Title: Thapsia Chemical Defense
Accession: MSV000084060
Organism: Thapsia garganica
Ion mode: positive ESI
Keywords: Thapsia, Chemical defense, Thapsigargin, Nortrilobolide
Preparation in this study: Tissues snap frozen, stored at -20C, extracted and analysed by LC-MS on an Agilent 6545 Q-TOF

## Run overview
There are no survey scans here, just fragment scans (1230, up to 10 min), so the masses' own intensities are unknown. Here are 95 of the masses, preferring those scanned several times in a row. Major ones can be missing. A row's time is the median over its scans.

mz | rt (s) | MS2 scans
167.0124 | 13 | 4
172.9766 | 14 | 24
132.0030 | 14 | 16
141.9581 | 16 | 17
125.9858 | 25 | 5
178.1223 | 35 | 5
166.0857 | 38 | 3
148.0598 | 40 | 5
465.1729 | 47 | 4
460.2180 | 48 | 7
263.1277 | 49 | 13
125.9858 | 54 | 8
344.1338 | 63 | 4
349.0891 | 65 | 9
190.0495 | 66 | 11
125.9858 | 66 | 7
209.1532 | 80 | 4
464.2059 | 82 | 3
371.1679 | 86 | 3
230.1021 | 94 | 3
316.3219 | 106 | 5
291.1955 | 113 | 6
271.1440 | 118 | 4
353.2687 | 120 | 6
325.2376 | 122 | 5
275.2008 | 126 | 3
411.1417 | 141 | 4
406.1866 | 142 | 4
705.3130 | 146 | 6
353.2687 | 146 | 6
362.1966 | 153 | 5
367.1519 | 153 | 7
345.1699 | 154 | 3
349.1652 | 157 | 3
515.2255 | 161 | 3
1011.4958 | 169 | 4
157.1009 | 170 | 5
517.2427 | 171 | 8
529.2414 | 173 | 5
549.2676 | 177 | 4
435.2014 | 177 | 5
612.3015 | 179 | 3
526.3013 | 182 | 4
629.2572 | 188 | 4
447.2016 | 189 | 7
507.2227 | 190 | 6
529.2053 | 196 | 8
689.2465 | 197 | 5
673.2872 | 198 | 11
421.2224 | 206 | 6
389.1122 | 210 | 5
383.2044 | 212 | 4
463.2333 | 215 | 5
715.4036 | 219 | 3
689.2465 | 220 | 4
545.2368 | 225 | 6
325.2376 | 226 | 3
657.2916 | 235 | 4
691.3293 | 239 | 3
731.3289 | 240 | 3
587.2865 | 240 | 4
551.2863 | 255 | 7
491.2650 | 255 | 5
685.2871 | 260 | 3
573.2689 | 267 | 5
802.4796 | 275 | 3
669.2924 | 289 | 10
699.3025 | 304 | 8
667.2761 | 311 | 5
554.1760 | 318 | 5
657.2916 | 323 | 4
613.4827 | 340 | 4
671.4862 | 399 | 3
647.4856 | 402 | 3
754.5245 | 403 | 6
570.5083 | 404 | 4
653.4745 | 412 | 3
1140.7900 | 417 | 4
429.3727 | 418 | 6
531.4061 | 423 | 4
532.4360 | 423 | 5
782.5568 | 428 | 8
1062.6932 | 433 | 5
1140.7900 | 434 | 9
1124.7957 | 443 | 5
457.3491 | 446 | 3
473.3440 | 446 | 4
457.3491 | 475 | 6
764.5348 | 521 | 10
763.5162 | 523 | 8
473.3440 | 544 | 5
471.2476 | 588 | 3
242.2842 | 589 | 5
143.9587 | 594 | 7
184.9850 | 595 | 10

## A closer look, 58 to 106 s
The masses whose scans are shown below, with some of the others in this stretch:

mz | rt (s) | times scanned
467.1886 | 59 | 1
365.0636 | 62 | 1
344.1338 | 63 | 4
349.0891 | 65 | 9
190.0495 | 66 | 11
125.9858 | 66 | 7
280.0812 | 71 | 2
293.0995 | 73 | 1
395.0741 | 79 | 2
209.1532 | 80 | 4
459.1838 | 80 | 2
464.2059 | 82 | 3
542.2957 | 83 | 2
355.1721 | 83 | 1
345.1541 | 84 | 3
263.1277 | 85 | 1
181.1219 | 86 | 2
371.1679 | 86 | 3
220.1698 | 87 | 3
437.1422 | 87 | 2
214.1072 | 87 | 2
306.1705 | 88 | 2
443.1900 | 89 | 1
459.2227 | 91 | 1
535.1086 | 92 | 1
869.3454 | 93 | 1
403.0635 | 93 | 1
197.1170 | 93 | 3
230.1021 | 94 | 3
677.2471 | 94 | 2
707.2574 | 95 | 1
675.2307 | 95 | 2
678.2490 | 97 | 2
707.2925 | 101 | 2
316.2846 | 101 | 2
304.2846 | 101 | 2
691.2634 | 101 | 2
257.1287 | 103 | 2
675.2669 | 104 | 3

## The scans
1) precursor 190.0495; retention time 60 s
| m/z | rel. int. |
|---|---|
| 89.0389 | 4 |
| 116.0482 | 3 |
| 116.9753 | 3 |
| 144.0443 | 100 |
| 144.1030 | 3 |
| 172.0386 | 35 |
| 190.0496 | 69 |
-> Likely Kynurenic acid, O=C(O)c1cc(=O)c2ccccc2[nH]1 (C10H7NO3, [M+H]+).
Candidates for C10H7NO3 [M+H]+, with the chance of each: Kynurenic acid, O=C(O)c1cc(=O)c2ccccc2[nH]1: 0.78; 8-hydroxy-2-quinolinecarboxylic acid, O=C(O)c1ccc2cccc(O)c2n1: 0.04; not listed: 0.18
Fragment ions: m/z 190.0496 precursor; m/z 172.0386 C10H6NO2+ (H2O lost); m/z 144.0443 C9H6NO+ (CH2O2 lost); m/z 89.0389 C7H5+

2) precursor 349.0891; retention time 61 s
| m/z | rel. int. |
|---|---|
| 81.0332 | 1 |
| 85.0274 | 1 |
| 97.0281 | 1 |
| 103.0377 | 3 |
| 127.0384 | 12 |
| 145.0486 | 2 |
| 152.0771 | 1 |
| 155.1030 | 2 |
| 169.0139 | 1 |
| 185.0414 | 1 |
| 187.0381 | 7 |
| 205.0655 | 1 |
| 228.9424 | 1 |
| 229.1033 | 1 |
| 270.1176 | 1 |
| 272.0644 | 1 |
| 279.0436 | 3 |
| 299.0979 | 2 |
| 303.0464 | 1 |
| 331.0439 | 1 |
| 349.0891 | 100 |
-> C15H18NaO8+; most likely C15H18O8 as [M+Na]+. No structure assigned. A better scan would help confirm this.
Candidates for C15H18O8 [M+Na]+, with the chance of each: O=C(O)C=Cc1ccccc1OC1OC(CO)C(O)C(O)C1O: 0.13; O=C(C=C(O)c1ccccc1)OC1OC(CO)C(O)C(O)C1O: 0.04; O=CC=Cc1ccc(O)c(OC2OC(CO)C(O)C(O)C2O)c1: 0.03; not listed: 0.80
Fragment ions: m/z 349.0891 precursor; m/z 303.0464 C13H12NaO7+ (C2H6O lost); m/z 187.0381 C11H7O3+; m/z 185.0414 C6H10NaO5+; m/z 145.0486 C6H9O4+; m/z 127.0384 C6H7O3+; m/z 103.0377 C4H7O3+; m/z 97.0281 C5H5O2+; m/z 85.0274 C4H5O2+; m/z 81.0332 C5H5O+

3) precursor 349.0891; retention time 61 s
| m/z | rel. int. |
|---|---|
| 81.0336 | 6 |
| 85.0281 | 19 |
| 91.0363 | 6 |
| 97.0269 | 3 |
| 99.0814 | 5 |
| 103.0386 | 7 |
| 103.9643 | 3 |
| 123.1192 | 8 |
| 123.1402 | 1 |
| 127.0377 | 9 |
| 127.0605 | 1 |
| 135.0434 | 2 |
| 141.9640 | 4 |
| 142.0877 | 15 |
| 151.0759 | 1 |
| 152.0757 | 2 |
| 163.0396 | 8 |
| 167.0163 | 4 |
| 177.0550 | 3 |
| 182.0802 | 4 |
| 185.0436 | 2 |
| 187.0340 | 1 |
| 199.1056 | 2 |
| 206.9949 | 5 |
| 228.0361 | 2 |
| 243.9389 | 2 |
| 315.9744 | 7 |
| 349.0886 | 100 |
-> [M+Na]+ of C15H18O8; a weak lead is O=C(O)C=Cc1ccc(OC2OC(CO)C(O)C(O)C2O)cc1 or something close to it.

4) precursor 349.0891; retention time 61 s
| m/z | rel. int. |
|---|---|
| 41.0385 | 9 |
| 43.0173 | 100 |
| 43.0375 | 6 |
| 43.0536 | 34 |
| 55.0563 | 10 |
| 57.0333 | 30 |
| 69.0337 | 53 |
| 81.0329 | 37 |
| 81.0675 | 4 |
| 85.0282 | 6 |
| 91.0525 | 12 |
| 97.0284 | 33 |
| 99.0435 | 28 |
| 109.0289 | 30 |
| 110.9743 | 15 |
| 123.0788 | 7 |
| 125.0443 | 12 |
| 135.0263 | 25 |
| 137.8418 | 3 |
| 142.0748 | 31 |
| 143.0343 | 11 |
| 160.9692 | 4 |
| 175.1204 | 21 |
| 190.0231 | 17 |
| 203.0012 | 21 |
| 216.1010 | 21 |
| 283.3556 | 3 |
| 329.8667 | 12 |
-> Best ion formula, uncertain: C15H18NaO8+. A better scan would help confirm this.
Candidates for C15H18O8 [M+Na]+, with the chance of each: O=C(O)C=Cc1ccccc1OC1OC(CO)C(O)C(O)C1O: 0.15; O=C(O)C=Cc1ccc(OC2OC(CO)C(O)C(O)C2O)cc1: 0.05; Coumaroyl Hexoside, O=C(C=Cc1ccc(O)cc1)OC1OC(CO)C(O)C(O)C1O: 0.03; not listed: 0.77
Fragment ions: m/z 190.0231 C8H7NaO4+•; m/z 143.0343 C6H7O4+; m/z 125.0443 C3H9O5+; m/z 123.0788 C6H12NaO+; m/z 109.0289 C6H5O2+; m/z 99.0435 C5H7O2+; m/z 97.0284 C5H5O2+; m/z 85.0282 C4H5O2+; m/z 81.0329 C5H5O+; m/z 69.0337 C4H5O+; m/z 57.0333 C3H5O+; m/z 43.0536 C3H7+; m/z 43.0173 C2H3O+; m/z 41.0385 C3H5+

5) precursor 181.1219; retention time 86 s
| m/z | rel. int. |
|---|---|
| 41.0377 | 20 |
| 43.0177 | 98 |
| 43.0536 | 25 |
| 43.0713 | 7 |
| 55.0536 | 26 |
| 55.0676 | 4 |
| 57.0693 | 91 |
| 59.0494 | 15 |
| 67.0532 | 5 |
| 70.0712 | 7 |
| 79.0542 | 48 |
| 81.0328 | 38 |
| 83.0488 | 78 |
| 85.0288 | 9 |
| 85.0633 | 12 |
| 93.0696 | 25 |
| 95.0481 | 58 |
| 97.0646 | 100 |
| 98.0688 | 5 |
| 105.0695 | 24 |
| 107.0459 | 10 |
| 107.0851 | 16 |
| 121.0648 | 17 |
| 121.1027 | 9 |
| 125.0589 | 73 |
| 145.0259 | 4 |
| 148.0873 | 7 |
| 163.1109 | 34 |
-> Composition C11H17O2+; not identified further.
Fragment ions: m/z 163.1109 C11H15O+ (H2O lost); m/z 125.0589 C7H9O2+ (C4H8 lost); m/z 121.0648 C8H9O+ (C3H8O lost); m/z 107.0851 C8H11+ (C3H6O2 lost); m/z 105.0695 C8H9+ (C3H8O2 lost); m/z 97.0646 C6H9O+ (C5H8O lost); m/z 95.0481 C6H7O+ (C5H10O lost); m/z 93.0696 C7H9+ (C4H8O2 lost); m/z 85.0633 C5H9O+ (C6H8O lost); m/z 85.0288 C4H5O2+ (C7H12 lost); m/z 83.0488 C5H7O+ (C6H10O lost); m/z 81.0328 C5H5O+; m/z 79.0542 C6H7+; m/z 67.0532 C5H7+; m/z 59.0494 C3H7O+; m/z 57.0693 C4H9+; m/z 55.0536 C4H7+; m/z 43.0536 C3H7+; m/z 43.0177 C2H3O+; m/z 41.0377 C3H5+

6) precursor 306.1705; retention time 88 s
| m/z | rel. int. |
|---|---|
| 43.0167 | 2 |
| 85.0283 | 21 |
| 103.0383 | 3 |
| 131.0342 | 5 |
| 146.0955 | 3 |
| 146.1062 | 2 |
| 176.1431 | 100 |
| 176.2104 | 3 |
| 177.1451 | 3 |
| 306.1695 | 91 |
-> Composition C17H24NO4+; not identified further.
Fragment ions: m/z 306.1695 precursor; m/z 176.1431 C12H18N+; m/z 131.0342 C5H7O4+; m/z 85.0283 C4H5O2+

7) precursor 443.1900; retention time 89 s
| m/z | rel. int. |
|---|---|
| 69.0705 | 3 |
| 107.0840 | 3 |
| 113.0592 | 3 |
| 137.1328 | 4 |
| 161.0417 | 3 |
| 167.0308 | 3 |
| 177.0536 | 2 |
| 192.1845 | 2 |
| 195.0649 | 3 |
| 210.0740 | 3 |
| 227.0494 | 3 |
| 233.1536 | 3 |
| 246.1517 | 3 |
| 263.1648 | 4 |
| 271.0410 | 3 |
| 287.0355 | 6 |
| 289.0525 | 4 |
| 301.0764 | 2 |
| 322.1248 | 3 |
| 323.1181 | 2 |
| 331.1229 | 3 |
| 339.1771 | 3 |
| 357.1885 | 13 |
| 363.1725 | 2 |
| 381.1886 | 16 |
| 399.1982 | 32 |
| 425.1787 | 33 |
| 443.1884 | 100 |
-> Mass differences fit H2O to 425.1787, CO2 to 399.1982, C3H2O3 to 357.1885. Low-mass fragments fit 137.1328 C10H17+, 69.0705 C5H9+. Candidate ion formulas, none certain: C19H32NaO10+ 0.43.

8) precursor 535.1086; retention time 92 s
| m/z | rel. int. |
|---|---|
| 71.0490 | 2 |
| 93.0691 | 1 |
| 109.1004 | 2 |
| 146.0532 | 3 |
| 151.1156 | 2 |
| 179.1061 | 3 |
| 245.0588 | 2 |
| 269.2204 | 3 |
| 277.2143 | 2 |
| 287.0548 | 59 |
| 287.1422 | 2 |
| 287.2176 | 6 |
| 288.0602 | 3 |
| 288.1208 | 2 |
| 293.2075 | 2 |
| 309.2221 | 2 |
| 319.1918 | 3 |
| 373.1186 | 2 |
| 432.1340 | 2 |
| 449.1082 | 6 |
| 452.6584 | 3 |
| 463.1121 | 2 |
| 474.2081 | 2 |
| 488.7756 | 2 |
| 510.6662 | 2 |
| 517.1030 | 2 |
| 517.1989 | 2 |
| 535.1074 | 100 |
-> C24H23O14+; most likely C24H22O14 as [M+H]+. No structure assigned.
Candidates, with the chance of each: Luteolin 7-O-(6''-malonylglucoside), O=C(O)CC(=O)OCC1OC(Oc2cc(O)c3c(=O)cc(-c4ccc(O)c(O)c4)oc3c2)C(O)C(O)C1O as [M+H]+: 0.10; O=C(O)CC(=O)OCC1OC(Oc2cc3c(O)cc(O)cc3[o+]c2-c2ccc(O)c(O)c2)C(O)C(O)C1O as [M]+: 0.08; not listed: 0.82
Fragment ions: m/z 535.1074 precursor; m/z 449.1082 C21H21O11+ (C3H2O3 lost); m/z 287.0548 C15H11O6+; m/z 179.1061 C11H15O2+

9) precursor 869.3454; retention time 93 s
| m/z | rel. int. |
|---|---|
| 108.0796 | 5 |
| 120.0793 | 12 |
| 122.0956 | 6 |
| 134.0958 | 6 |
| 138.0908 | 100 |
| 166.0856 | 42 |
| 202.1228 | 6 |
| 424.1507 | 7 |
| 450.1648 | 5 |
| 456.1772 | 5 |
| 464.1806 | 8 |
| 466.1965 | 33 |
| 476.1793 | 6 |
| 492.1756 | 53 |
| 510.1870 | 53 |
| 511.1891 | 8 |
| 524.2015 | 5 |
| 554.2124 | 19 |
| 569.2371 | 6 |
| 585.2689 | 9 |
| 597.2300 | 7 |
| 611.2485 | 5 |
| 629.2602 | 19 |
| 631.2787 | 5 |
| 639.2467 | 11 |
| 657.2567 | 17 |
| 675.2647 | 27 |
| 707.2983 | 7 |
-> C42H53N4O16+; most likely C42H52N4O16 as [M+H]+. No structure assigned. Likely class: Tetrapyrroles and derivatives.
Fragment ions: m/z 639.2467 C28H39N4O13+; m/z 476.1793 C26H26N3O6+; m/z 464.1806 C25H26N3O6+; m/z 450.1648 C24H24N3O6+; m/z 202.1228 C13H16NO+; m/z 166.0856 C9H12NO2+; m/z 138.0908 C8H12NO+; m/z 134.0958 C9H12N+; m/z 122.0956 C8H12N+; m/z 120.0793 C8H10N+; m/z 108.0796 C7H10N+

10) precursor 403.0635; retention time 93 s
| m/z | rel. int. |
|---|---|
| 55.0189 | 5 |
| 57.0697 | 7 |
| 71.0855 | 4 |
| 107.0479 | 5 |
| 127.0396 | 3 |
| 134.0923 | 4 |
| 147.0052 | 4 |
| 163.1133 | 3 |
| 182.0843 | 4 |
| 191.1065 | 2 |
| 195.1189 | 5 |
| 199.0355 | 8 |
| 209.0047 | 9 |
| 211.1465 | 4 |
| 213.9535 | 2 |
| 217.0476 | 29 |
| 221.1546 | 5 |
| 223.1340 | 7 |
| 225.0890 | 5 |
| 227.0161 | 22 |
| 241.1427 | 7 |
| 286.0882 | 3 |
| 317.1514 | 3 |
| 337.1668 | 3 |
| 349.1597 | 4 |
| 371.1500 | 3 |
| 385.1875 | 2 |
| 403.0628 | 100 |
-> C17H16NaO10+; most likely C17H16O10 as [M+Na]+. No structure assigned. A better scan would help confirm this.
Fragment ions: m/z 403.0628 precursor; m/z 227.0161 C7H8NaO7+; m/z 209.0047 C7H6NaO6+; m/z 199.0355 C10H8NaO3+; m/z 147.0052 C6H4NaO3+; m/z 127.0396 C6H7O3+; m/z 107.0479 C7H7O+; m/z 71.0855 C5H11+; m/z 57.0697 C4H9+

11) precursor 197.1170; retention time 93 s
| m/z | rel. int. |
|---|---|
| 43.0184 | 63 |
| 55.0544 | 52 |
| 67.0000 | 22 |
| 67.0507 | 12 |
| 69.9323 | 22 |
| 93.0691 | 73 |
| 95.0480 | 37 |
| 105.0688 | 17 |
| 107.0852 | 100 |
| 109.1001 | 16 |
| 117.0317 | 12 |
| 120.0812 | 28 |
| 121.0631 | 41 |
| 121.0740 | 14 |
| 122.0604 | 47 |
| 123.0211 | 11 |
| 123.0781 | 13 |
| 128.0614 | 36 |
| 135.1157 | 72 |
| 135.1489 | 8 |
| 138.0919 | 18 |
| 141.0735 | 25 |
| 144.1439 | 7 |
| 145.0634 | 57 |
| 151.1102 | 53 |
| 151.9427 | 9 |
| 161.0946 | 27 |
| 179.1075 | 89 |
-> Ion C11H17O3+; neutral C11H16O3, RDBE 4; structure open.
Fragment ions: m/z 179.1075 C11H15O2+ (H2O lost); m/z 161.0946 C11H13O+ (2 H2O lost); m/z 151.1102 C10H15O+ (CH2O2 lost); m/z 145.0634 C10H9O+; m/z 135.1157 C10H15+ (CH2O3 lost); m/z 128.0614 C10H8+•; m/z 109.1001 C8H13+ (C3H4O3 lost); m/z 107.0852 C8H11+ (C3H6O3 lost); m/z 105.0688 C8H9+ (C3H8O3 lost); m/z 95.0480 C6H7O+; m/z 93.0691 C7H9+; m/z 55.0544 C4H7+; m/z 43.0184 C2H3O+

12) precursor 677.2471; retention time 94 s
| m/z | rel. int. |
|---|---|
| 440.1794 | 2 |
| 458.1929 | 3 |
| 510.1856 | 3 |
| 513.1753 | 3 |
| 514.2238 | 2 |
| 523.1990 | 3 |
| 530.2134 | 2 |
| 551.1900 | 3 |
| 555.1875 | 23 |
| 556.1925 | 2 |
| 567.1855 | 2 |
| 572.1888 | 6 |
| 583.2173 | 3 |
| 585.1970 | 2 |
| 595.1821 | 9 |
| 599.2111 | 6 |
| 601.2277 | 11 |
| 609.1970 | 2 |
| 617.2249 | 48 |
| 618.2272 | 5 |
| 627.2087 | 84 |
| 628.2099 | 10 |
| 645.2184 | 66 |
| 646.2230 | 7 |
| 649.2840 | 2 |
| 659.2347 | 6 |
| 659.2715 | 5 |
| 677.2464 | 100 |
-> Mass differences fit CH4O to 645.2184, C2H4O2 to 617.2249. Candidate ion formulas, none certain: C33H41O15+ 0.45.

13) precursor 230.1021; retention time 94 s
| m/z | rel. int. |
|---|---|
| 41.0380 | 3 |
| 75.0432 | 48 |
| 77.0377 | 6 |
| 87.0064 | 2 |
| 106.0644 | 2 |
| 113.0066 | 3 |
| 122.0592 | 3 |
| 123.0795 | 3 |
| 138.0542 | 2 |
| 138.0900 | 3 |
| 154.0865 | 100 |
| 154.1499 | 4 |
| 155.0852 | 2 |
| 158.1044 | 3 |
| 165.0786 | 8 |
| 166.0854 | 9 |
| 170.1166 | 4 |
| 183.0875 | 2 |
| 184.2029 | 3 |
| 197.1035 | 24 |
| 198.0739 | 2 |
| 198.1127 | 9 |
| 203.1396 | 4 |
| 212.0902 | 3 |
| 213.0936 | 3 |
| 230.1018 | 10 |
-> Best ion formula, uncertain: C10H16NO5+.
Fragment ions: m/z 230.1018 precursor; m/z 166.0854 C9H12NO2+ (CH2O2 + H2O lost); m/z 154.0865 C8H12NO2+ (C2H4O3 lost); m/z 77.0377 C6H5+; m/z 75.0432 C3H7O2+

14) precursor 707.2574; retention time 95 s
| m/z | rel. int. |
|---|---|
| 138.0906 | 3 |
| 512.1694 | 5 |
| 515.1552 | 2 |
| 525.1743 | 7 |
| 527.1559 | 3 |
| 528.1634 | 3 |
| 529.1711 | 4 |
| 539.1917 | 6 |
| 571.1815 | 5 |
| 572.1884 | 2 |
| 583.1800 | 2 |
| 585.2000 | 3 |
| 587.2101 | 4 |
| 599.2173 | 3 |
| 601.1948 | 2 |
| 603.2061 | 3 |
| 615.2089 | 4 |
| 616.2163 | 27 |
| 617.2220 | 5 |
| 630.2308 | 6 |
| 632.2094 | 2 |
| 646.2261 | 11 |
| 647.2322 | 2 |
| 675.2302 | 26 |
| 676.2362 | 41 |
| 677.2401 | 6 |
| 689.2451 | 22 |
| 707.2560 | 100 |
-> Mass differences fit H2O to 689.2451, CH4O to 675.2302.

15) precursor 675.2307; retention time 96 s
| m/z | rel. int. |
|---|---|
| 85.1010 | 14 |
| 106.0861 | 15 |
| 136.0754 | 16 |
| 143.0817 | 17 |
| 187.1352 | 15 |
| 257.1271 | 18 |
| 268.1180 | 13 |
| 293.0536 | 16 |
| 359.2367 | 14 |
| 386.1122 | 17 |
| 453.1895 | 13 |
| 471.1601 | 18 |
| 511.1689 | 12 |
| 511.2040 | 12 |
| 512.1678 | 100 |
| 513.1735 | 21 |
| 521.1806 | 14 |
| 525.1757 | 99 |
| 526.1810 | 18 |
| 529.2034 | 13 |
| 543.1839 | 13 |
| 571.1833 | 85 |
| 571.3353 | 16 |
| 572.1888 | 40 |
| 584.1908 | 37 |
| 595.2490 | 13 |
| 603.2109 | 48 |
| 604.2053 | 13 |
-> Mass differences fit C5H8O4 to 543.1839. Low-mass fragments fit 106.0861 C4H12NO2+, 85.1010 C6H13+.

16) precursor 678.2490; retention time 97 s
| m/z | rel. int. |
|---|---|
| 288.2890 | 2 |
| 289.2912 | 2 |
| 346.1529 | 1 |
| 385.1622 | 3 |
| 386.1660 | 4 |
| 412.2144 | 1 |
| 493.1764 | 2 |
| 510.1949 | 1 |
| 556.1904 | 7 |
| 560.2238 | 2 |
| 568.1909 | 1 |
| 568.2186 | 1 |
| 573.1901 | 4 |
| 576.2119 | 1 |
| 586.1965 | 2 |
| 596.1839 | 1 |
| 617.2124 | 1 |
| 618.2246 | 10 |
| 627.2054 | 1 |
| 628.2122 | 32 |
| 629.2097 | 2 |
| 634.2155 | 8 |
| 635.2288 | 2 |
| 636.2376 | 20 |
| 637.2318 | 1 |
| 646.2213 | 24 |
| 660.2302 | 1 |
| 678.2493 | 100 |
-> Mass differences fit CH4O to 646.2213, C2H2O to 636.2376, C2H4O2 to 618.2246.

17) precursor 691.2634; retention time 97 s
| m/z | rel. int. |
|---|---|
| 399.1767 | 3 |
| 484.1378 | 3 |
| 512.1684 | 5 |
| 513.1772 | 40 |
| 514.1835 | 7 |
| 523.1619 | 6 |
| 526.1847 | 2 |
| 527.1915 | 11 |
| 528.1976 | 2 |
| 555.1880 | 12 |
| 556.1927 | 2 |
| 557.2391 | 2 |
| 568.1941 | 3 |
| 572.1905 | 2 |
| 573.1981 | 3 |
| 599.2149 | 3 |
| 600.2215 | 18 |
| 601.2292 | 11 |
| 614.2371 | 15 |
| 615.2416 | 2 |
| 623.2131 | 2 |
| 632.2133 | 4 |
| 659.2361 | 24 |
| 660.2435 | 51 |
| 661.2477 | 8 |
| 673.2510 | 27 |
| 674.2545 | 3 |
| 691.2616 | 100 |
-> Mass differences fit H2O to 673.2510, CH4O to 659.2361. Candidate ion formulas, none certain: C38H40N2NaO9+ 0.53; C40H39N2O9+ 0.19; C31H47O15S+ 0.16. The first would be C38H40N2O9 as [M+Na]+. Assuming C38H40N2NaO9+: assigned product ions: 673.2510 C38H38N2NaO8+, 659.2361 C37H36N2NaO8+, 527.1915 C32H28N2NaO4+.

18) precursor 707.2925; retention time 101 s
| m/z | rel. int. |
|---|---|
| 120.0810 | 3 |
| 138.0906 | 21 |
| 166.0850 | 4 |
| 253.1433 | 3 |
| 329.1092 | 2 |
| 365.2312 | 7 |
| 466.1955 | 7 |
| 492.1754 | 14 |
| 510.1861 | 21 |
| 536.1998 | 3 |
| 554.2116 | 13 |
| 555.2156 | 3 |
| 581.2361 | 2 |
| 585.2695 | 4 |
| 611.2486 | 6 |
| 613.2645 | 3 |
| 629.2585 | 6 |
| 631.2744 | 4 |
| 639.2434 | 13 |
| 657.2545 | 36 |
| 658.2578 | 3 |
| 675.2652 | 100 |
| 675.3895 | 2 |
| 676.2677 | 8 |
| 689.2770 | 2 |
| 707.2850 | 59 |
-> Best ion formula, uncertain: C36H43N4O11+.
Fragment ions: m/z 707.2850 precursor; m/z 675.2652 C35H39N4O10+ (CH4O lost); m/z 657.2545 C35H37N4O9+; m/z 639.2434 C35H35N4O8+; m/z 629.2585 C34H37N4O8+ (C2H6O3 lost); m/z 492.1754 C26H26N3O7+; m/z 466.1955 C25H28N3O6+; m/z 138.0906 C8H12NO+

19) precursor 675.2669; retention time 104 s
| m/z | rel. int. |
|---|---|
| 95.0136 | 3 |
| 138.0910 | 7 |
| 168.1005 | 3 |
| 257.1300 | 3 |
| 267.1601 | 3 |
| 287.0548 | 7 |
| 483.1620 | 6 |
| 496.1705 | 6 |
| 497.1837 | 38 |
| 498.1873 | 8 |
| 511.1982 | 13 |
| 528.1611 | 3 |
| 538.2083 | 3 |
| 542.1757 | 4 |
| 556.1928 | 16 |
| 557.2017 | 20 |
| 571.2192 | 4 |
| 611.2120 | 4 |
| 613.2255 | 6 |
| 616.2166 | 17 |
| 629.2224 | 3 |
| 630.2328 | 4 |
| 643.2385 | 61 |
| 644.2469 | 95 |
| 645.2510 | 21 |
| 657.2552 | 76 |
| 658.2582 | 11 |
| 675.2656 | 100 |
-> Mass differences fit H2O to 657.2552, CH4O to 643.2385. Candidate ion formulas, none certain: C34H43O14+ 0.60. The first would be C34H42O14 as [M+H]+. Assuming C34H43O14+: fragment formulas: 657.2552 C34H41O13+, 643.2385 C33H39O13+, 613.2255 C32H37O12+, 611.2120 C32H35O12+, 571.2192 C30H35O11+, 557.2017 C29H33O11+, 497.1837 C20H33O14+, 483.1620 C26H27O9+, 287.0548 C15H11O6+.

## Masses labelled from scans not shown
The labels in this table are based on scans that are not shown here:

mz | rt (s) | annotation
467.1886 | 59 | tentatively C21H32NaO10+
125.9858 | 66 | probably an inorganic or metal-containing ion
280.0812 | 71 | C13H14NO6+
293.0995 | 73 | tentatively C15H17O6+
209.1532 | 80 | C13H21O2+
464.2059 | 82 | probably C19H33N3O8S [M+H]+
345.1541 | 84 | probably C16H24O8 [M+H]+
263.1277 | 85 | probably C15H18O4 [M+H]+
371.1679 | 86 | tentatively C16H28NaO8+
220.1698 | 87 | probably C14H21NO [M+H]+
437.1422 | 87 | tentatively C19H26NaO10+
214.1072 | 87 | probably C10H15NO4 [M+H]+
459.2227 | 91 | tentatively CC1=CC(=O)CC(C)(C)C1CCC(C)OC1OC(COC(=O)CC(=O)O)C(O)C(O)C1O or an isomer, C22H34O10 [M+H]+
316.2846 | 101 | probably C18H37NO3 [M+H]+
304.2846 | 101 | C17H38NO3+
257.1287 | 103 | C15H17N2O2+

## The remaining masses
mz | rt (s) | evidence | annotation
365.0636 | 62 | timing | probably [M+K]+ of the molecule that gives 349.0891 (tentatively O=C(O)C=Cc1ccc(OC2OC(CO)C(O)C(O)C2O)cc1 or an isomer)
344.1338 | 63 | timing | probably [M+NH4]+ of the molecule that gives 349.0891 (tentatively O=C(O)C=Cc1ccc(OC2OC(CO)C(O)C(O)C2O)cc1 or an isomer)
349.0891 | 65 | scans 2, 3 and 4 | tentatively O=C(O)C=Cc1ccc(OC2OC(CO)C(O)C(O)C2O)cc1 or an isomer, C15H18O8 [M+Na]+
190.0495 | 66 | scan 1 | likely Kynurenic acid, C10H7NO3 [M+H]+
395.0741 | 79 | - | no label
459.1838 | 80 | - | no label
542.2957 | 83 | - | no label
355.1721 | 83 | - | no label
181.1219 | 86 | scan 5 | C11H17O2+
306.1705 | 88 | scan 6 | C17H24NO4+
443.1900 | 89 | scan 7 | no label
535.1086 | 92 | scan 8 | probably C24H22O14 [M+H]+
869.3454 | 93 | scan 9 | probably C42H52N4O16 [M+H]+
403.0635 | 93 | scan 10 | probably C17H16O10 [M+Na]+
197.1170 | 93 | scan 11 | C11H17O3+
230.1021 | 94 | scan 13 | tentatively C10H16NO5+
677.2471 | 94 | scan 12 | no label
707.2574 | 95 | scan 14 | no label
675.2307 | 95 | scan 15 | no label
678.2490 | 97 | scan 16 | no label
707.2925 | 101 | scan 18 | tentatively C36H43N4O11+
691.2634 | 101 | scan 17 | no label
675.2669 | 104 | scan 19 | no label

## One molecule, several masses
- At 65 s, 3 masses probably come from one molecule, tentatively O=C(O)C=Cc1ccc(OC2OC(CO)C(O)C(O)C2O)cc1 or an isomer (C15H18O8): 349.0891 [M+Na]+, 344.1338 [M+NH4]+ and 365.0636 [M+K]+.